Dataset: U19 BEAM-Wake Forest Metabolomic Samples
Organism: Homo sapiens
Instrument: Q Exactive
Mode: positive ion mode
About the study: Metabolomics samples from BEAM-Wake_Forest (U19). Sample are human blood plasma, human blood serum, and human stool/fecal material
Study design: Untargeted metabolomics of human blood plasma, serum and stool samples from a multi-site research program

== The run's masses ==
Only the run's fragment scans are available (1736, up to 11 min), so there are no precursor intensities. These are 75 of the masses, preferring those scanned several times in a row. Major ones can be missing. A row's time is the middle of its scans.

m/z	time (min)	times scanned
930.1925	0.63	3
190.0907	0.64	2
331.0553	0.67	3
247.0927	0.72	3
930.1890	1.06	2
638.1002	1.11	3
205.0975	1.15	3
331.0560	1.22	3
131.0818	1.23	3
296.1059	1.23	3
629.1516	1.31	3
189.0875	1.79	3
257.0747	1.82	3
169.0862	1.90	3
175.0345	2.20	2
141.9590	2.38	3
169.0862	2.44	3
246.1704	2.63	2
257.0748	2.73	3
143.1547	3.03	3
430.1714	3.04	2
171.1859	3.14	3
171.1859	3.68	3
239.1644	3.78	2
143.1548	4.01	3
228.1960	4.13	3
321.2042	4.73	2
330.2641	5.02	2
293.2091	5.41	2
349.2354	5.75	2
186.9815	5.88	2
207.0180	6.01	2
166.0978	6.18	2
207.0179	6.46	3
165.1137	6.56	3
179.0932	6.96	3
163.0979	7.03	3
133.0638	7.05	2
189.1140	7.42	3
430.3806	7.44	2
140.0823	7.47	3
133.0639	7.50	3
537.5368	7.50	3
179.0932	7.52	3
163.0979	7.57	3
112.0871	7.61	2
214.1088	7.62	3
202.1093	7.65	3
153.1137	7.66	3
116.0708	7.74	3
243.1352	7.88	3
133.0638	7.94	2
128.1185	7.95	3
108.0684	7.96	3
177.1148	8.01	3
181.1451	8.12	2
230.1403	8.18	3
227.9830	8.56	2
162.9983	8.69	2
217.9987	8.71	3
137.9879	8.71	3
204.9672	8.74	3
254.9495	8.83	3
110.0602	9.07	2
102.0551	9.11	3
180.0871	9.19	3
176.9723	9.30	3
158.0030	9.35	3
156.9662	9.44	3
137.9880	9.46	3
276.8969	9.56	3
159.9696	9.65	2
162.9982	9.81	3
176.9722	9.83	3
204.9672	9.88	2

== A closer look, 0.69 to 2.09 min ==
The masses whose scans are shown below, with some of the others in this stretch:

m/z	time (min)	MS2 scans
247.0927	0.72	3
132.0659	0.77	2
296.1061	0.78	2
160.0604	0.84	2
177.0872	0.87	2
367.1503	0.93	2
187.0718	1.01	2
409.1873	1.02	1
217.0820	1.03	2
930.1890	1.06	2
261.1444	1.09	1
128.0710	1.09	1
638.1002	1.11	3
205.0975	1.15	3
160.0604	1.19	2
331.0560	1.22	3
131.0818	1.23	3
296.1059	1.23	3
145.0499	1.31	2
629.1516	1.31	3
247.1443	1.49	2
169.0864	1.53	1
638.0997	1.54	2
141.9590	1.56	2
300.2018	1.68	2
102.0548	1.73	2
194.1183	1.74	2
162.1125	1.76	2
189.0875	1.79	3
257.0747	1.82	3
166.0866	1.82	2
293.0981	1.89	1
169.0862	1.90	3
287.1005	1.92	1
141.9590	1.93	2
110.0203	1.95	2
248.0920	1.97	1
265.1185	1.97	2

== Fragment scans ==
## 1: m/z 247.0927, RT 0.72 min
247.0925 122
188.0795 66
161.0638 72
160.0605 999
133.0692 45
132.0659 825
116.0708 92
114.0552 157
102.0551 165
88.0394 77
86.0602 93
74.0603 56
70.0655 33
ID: Composition C9H15N2O6+; not identified further. Class: Carboxylic acids and derivatives.
Candidates, with the chance of each:
- O=C(O)CN(CO)CCN(CC(=O)O)CC(=O)O as [M+H-H2O]+ 17%
- C=[N+](CCN(CC(=O)O)CC(=O)O)CC(=O)O as [M]+ 6%
- none of these 77%
Peaks:
- m/z 247.0925 C9H15N2O6+ (precursor)
- m/z 160.0605 C6H10NO4+ (loss of C3H5NO2)
- m/z 132.0659 C5H10NO3+
- m/z 116.0708 C5H10NO2+
- m/z 114.0552 C5H8NO2+
- m/z 102.0551 C4H8NO2+
- m/z 88.0394 C3H6NO2+
- m/z 86.0602 C4H8NO+
- m/z 74.0603 C3H8NO+

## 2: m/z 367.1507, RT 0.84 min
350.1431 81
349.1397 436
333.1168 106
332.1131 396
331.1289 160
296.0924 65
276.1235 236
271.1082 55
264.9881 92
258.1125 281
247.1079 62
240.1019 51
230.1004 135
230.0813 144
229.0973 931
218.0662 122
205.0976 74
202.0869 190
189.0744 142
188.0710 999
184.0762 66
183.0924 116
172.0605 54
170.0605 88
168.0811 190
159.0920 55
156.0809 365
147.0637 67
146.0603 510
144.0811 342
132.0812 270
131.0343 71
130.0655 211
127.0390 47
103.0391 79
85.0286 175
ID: C17H22N2O7, [M+H]+: 1-beta-D-Glucopyranosyl-L-tryptophan or an isomer (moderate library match). NC(Cc1cn(C2OC(CO)C(O)C(O)C2O)c2ccccc12)C(=O)O.
Peaks:
- m/z 332.1131 C17H18NO6+ (loss of H2O + NH3)
- m/z 276.1235 C15H18NO4+ (loss of C2H5NO3)
- m/z 258.1125 C15H16NO3+
- m/z 240.1019 C15H14NO2+
- m/z 230.0813 C13H12NO3+
- m/z 229.0973 C13H13N2O2+
- m/z 218.0662 C8H12NO6+
- m/z 202.0869 C12H12NO2+
- m/z 188.0710 C11H10NO2+
- m/z 184.0762 C12H10NO+
- m/z 183.0924 C12H11N2+
- m/z 172.0605 C7H10NO4+
- m/z 170.0605 C11H8NO+
- m/z 168.0811 C12H10N+
- m/z 159.0920 C10H11N2+
- m/z 156.0809 C11H10N+
- m/z 146.0603 C9H8NO+
- m/z 144.0811 C10H10N+
- m/z 132.0812 C9H10N+
- m/z 130.0655 C9H8N+
- m/z 85.0286 C4H5O2+

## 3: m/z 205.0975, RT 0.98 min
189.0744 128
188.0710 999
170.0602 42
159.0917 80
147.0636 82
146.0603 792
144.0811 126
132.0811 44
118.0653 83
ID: Tryptophan, C11H12N2O2, [M+H]+, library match (level 2). SMILES NC(Cc1c[nH]c2ccccc12)C(=O)O The isomer O=C(O)CNCc1c[nH]c2ccccc12 fits about as well. Compound class: Organoheterocyclic compounds > Indoles and derivatives.
Peaks:
- m/z 188.0710 C11H10NO2+ (loss of NH3)
- m/z 170.0602 C11H8NO+ (loss of H2O + NH3)
- m/z 159.0917 C10H11N2+ (loss of CH2O2)
- m/z 146.0603 C9H8NO+ (loss of C2H5NO)
- m/z 144.0811 C10H10N+ (loss of CH3NO2)
- m/z 132.0811 C9H10N+ (loss of C2H3NO2)
- m/z 118.0653 C8H8N+ (loss of C3H5NO2)

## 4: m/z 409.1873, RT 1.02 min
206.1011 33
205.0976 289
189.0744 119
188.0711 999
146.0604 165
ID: Composition C22H25N4O4+; not identified further. Class: Indoles and derivatives.
Peaks:
- m/z 205.0976 C11H13N2O2+
- m/z 188.0711 C11H10NO2+
- m/z 146.0604 C9H8NO+

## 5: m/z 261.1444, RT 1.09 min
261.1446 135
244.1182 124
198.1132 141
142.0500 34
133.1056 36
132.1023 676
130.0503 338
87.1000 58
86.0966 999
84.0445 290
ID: Neutral formula C11H20N2O5 ([M+H]+); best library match gamma-Glutamylleucine, SMILES C(CC(N)C(=O)O)C(O)=NC(CC(C)C)C(=O)O. No standard was run, so an isomer is possible.
Peaks:
- m/z 261.1446 C11H21N2O5+ (precursor)
- m/z 244.1182 C11H18NO5+ (loss of NH3)
- m/z 198.1132 C10H16NO3+ (loss of CH5NO2)
- m/z 142.0500 C6H8NO3+
- m/z 132.1023 C6H14NO2+
- m/z 130.0503 C5H8NO3+
- m/z 86.0966 C5H12N+
- m/z 84.0445 C4H6NO+

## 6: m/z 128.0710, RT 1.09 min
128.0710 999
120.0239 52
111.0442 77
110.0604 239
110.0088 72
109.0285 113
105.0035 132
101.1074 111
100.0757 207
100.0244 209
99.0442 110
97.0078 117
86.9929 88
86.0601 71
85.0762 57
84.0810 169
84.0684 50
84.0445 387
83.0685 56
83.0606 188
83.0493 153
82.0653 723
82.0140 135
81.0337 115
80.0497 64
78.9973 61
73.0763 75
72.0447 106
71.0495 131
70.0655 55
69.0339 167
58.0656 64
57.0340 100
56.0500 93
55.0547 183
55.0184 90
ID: Composition C6H10NO2+; not identified further.
Candidates for C6H11NO3 [M+H-H2O]+, with the chance of each:
- Allysine, NC(CCCC=O)C(=O)O 9%
- 4-amino-5-oxohexanoic acid, CC(=O)C(N)CCC(=O)O 5%
- none of these 86%
Peaks:
- m/z 128.0710 C6H10NO2+ (precursor)
- m/z 111.0442 C6H7O2+ (loss of NH3)
- m/z 110.0604 C6H8NO+ (loss of H2O)
- m/z 100.0757 C5H10NO+ (loss of CO)
- m/z 99.0442 C5H7O2+ (loss of CH3N)
- m/z 86.0601 C4H8NO+ (loss of C2H2O)
- m/z 84.0810 C5H10N+ (loss of CO2)
- m/z 84.0445 C4H6NO+ (loss of C2H4O)
- m/z 83.0493 C5H7O+ (loss of CH3NO)
- m/z 82.0653 C5H8N+ (loss of CH2O2)
- m/z 81.0337 C5H5O+ (loss of CH5NO)
- m/z 80.0497 C5H6N+ (loss of CH4O2)
- m/z 72.0447 C3H6NO+ (loss of C3H4O)
- m/z 71.0495 C4H7O+ (loss of C2H3NO)
- m/z 70.0655 C4H8N+ (loss of C2H2O2)
- m/z 69.0339 C4H5O+ (loss of C2H5NO)
- m/z 58.0656 C3H8N+ (loss of C3H2O2)
- m/z 57.0340 C3H5O+ (loss of C3H5NO)
- m/z 56.0500 C3H6N+ (loss of C3H4O2)
- m/z 55.0547 C4H7+ (loss of C2H3NO2)
- m/z 55.0184 C3H3O+ (loss of C3H7NO)

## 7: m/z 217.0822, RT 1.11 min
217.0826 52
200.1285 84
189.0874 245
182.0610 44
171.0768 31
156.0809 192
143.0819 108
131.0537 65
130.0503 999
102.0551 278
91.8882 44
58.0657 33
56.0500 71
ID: Composition C8H13N2O5+; not identified further. Class: Carboxylic acids and derivatives.
Peaks:
- m/z 217.0826 C8H13N2O5+ (precursor)
- m/z 189.0874 C7H13N2O4+ (loss of CO)
- m/z 143.0819 C6H11N2O2+ (loss of C2H2O3)
- m/z 130.0503 C5H8NO3+ (loss of C3H5NO2)
- m/z 102.0551 C4H8NO2+
- m/z 56.0500 C3H6N+

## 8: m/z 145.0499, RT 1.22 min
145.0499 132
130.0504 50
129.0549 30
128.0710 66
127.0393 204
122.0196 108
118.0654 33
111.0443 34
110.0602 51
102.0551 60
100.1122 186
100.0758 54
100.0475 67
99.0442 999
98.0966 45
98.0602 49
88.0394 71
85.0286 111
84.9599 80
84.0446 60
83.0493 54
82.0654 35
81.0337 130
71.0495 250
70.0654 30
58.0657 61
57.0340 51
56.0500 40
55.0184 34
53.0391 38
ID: Composition C6H9O4+; not identified further.
Peaks:
- m/z 145.0499 C6H9O4+ (precursor)
- m/z 127.0393 C6H7O3+ (loss of H2O)
- m/z 99.0442 C5H7O2+ (loss of CH2O2)
- m/z 85.0286 C4H5O2+ (loss of C2H4O2)
- m/z 83.0493 C5H7O+ (loss of CH2O3)
- m/z 81.0337 C5H5O+ (loss of CH2O2 + H2O)
- m/z 71.0495 C4H7O+ (loss of C2H2O3)
- m/z 57.0340 C3H5O+ (loss of C3H4O3)

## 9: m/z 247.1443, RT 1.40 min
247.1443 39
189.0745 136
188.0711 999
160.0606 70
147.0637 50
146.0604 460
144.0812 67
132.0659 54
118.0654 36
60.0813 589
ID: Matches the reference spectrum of Hypaphorine. Formula C14H18N2O2, ion [M+H]+, structure C[N+](C)(C)C(Cc1c[nH]c2ccccc12)C(=O)[O-]. Class: Organic acids and derivatives / Carboxylic acids and derivatives.
Peaks:
- m/z 247.1443 C14H19N2O2+ (precursor)
- m/z 188.0711 C11H10NO2+ (loss of C3H9N)
- m/z 146.0604 C9H8NO+
- m/z 144.0812 C10H10N+
- m/z 118.0654 C8H8N+ (piece *c1c[nH]c2ccccc12)
- m/z 60.0813 C3H10N+ protonated trimethylamine

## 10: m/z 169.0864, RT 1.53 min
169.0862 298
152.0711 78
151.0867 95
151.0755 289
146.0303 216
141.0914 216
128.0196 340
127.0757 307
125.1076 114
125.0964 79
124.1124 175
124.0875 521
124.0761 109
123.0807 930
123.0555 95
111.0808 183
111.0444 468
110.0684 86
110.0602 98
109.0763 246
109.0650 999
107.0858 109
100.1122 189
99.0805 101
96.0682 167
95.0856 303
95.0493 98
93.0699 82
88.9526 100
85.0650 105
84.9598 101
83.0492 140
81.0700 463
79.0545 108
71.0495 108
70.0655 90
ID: C9H13O3+; most likely C9H12O3 as [M+H]+. No structure assigned.
Candidates for C9H12O3 [M+H]+, with the chance of each:
- 3,5-dimethyl-5-(2-oxopropyl)furan-2-one, CC(=O)CC1(C)C=C(C)C(=O)O1 10%
- 3-methyl-2-(3-oxobutyl)-2H-furan-5-one, CC(=O)CCC1OC(=O)C=C1C 9%
- CC(=O)CCC1=C(C)COC1=O (in silico) 6%
- none of these 75%
Peaks:
- m/z 169.0862 C9H13O3+ (precursor)
- m/z 151.0755 C9H11O2+ (loss of H2O)
- m/z 141.0914 C8H13O2+ (loss of CO)
- m/z 127.0757 C7H11O2+ (loss of C2H2O)
- m/z 125.0964 C8H13O+ (loss of CO2)
- m/z 123.0807 C8H11O+ (loss of CH2O2)
- m/z 111.0808 C7H11O+ (loss of C2H2O2)
- m/z 111.0444 C6H7O2+ (loss of C3H6O)
- m/z 109.0650 C7H9O+ (loss of C2H4O2)
- m/z 107.0858 C8H11+ (loss of CH2O3)
- m/z 99.0805 C6H11O+ (loss of C3H2O2)
- m/z 95.0856 C7H11+ (loss of C2H2O3)
- m/z 95.0493 C6H7O+ (loss of C3H6O2)
- m/z 93.0699 C7H9+ (loss of C2H4O3)
- m/z 85.0650 C5H9O+ (loss of C4H4O2)
- m/z 83.0492 C5H7O+ (loss of C4H6O2)
- m/z 81.0700 C6H9+ (loss of C3H4O3)
- m/z 79.0545 C6H7+ (loss of C3H6O3)
- m/z 71.0495 C4H7O+ (loss of C5H6O2)

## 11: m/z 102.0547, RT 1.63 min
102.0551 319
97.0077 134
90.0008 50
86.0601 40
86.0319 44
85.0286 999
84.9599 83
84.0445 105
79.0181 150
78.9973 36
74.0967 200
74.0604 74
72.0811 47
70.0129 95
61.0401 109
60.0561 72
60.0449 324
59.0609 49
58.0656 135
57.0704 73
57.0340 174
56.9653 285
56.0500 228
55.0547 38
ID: Composition C4H8NO2+; not identified further. Possibly formed in the source.
Peaks:
- m/z 102.0551 C4H8NO2+ (precursor)
- m/z 85.0286 C4H5O2+ (loss of NH3)
- m/z 84.0445 C4H6NO+ (loss of H2O)
- m/z 74.0604 C3H8NO+ (loss of CO)
- m/z 60.0449 C2H6NO+ (loss of C2H2O)
- m/z 58.0656 C3H8N+ (loss of CO2)
- m/z 57.0340 C3H5O+ (loss of CH3NO)
- m/z 56.0500 C3H6N+ (loss of CH2O2)

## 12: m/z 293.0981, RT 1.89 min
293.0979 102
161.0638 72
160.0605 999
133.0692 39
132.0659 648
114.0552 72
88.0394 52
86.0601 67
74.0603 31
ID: Level 2: EDTA | C10H16N2O8 | [M+H]+ | O=C(O)CN(CCN(CC(=O)O)CC(=O)O)CC(=O)O. (Organic acids and derivatives / Carboxylic acids and derivatives).
Peaks:
- m/z 293.0979 C10H17N2O8+ (precursor)
- m/z 160.0605 C6H10NO4+ (piece *CCN(CC(=O)O)CC(=O)O)
- m/z 132.0659 C5H10NO3+
- m/z 114.0552 C5H8NO2+
- m/z 88.0394 C3H6NO2+
- m/z 86.0601 C4H8NO+
- m/z 74.0603 C3H8NO+

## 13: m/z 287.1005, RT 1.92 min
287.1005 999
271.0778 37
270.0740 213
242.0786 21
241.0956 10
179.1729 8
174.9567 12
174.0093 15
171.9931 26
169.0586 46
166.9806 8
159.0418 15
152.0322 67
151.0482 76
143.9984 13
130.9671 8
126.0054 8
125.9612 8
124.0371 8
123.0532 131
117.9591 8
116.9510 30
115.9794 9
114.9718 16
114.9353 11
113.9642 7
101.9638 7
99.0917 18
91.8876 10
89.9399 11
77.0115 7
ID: Best structure, with high confidence: Phenylacetylglutamine, NC(=O)CCC(NC(=O)Cc1ccccc1)C(=O)O (C13H16N2O4, [M+Na]+).
Candidates for C13H16N2O4 [M+Na]+, with the chance of each:
- Phenylacetylglutamine, NC(=O)CCC(NC(=O)Cc1ccccc1)C(=O)O 92%
- none of these 8%
Peaks:
- m/z 287.1005 C13H16N2NaO4+ (precursor)
- m/z 270.0740 C13H13NNaO4+ (loss of NH3)
- m/z 242.0786 C12H13NNaO3+ (loss of CH3NO)
- m/z 241.0956 C12H14N2NaO2+ (loss of CH2O2)
- m/z 169.0586 C5H10N2NaO3+
- m/z 159.0418 C8H8NaO2+
- m/z 152.0322 C5H7NNaO3+
- m/z 151.0482 C5H8N2NaO2+
- m/z 123.0532 C4H8N2NaO+
- m/z 99.0917 C5H11N2+

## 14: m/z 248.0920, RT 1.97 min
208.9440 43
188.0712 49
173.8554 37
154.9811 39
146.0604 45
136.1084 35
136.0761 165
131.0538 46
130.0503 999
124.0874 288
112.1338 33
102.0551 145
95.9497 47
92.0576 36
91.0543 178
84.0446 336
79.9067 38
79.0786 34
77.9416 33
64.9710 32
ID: Composition C13H14NO4+; not identified further. Class: Carboxylic acids and derivatives.
Peaks:
- m/z 188.0712 C11H10NO2+ (loss of C2H4O2)
- m/z 146.0604 C9H8NO+
- m/z 136.0761 C8H10NO+
- m/z 130.0503 C5H8NO3+
- m/z 102.0551 C4H8NO2+
- m/z 91.0543 C7H7+
- m/z 84.0446 C4H6NO+

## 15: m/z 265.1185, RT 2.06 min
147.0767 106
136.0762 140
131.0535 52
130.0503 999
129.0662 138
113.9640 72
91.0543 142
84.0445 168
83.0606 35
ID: Appears at about the same time as scan 13, and the two masses fit one molecule, C13H16N2O4, as [M+Na]+ there and [M+H]+ here. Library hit: Phenylacetylglutamine; C13H16N2O4; [M+H]+; C(CC(N)=O)C(NC(=O)Cc1ccccc1)C(=O)O. Stereochemistry is not determined. Compound class: Carboxylic acids and derivatives.
Peaks:
- m/z 147.0767 C5H11N2O3+ (piece *NC(CCC(N)=O)C(=O)O)
- m/z 136.0762 C8H10NO+ (piece *NC(=O)Cc1ccccc1)
- m/z 130.0503 C5H8NO3+ (piece *C(CCC(N)=O)C(=O)O)
- m/z 129.0662 C5H9N2O2+
- m/z 91.0543 C7H7+ benzyl/tropylium
- m/z 84.0445 C4H6NO+
- m/z 83.0606 C4H7N2+

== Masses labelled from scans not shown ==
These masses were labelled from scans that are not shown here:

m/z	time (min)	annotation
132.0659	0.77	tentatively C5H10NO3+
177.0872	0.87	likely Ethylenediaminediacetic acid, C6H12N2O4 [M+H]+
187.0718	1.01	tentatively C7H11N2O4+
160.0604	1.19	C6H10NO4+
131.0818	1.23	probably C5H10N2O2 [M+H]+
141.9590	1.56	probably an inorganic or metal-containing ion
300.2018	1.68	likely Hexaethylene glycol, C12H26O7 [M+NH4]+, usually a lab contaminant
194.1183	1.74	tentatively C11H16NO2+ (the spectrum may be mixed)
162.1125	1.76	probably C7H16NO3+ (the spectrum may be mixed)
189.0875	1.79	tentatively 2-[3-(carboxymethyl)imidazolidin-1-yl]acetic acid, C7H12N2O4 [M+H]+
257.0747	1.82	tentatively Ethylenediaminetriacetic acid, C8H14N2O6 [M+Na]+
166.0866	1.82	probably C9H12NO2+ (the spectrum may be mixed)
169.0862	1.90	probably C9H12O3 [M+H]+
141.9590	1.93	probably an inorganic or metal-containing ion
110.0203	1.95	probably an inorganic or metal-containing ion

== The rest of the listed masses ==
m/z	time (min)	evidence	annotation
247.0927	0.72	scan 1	C9H15N2O6+
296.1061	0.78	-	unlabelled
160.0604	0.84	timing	probably [M+H-NH3]+ of the molecule that gives 177.0872 (likely Ethylenediaminediacetic acid)
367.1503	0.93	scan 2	tentatively 1-beta-D-Glucopyranosyl-L-tryptophan or an isomer, C17H22N2O7 [M+H]+
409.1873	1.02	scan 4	C22H25N4O4+
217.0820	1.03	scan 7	C8H13N2O5+
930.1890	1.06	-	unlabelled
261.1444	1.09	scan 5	putatively gamma-Glutamylleucine or an isomer, C11H20N2O5 [M+H]+
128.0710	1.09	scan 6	C6H10NO2+
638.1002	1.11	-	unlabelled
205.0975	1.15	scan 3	putatively Tryptophan or an isomer, C11H12N2O2 [M+H]+
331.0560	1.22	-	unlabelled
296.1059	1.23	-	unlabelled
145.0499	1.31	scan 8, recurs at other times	C6H9O4+ (perhaps background, or a peak's tail)
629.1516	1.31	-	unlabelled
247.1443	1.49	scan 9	putatively Hypaphorine, C14H18N2O2 [M+H]+
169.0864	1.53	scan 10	probably C9H12O3 [M+H]+
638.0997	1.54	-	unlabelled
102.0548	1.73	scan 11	C4H8NO2+
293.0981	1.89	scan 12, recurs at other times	putatively EDTA, C10H16N2O8 [M+H]+, usually a lab contaminant (perhaps background, or a peak's tail)
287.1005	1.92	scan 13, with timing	probably [M+Na]+ of the molecule that gives 265.1185 (putatively Phenylacetylglutamine)
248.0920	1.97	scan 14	C13H14NO4+
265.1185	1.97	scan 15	putatively Phenylacetylglutamine, C13H16N2O4 [M+H]+

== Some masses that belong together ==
- At 0.87 min, 2 masses probably come from one molecule, likely Ethylenediaminediacetic acid (C6H12N2O4): 177.0872 [M+H]+ and 160.0604 [M+H-NH3]+.
- At 1.97 min, 2 masses probably come from one molecule, putatively Phenylacetylglutamine (C13H16N2O4): 265.1185 [M+H]+ and 287.1005 [M+Na]+.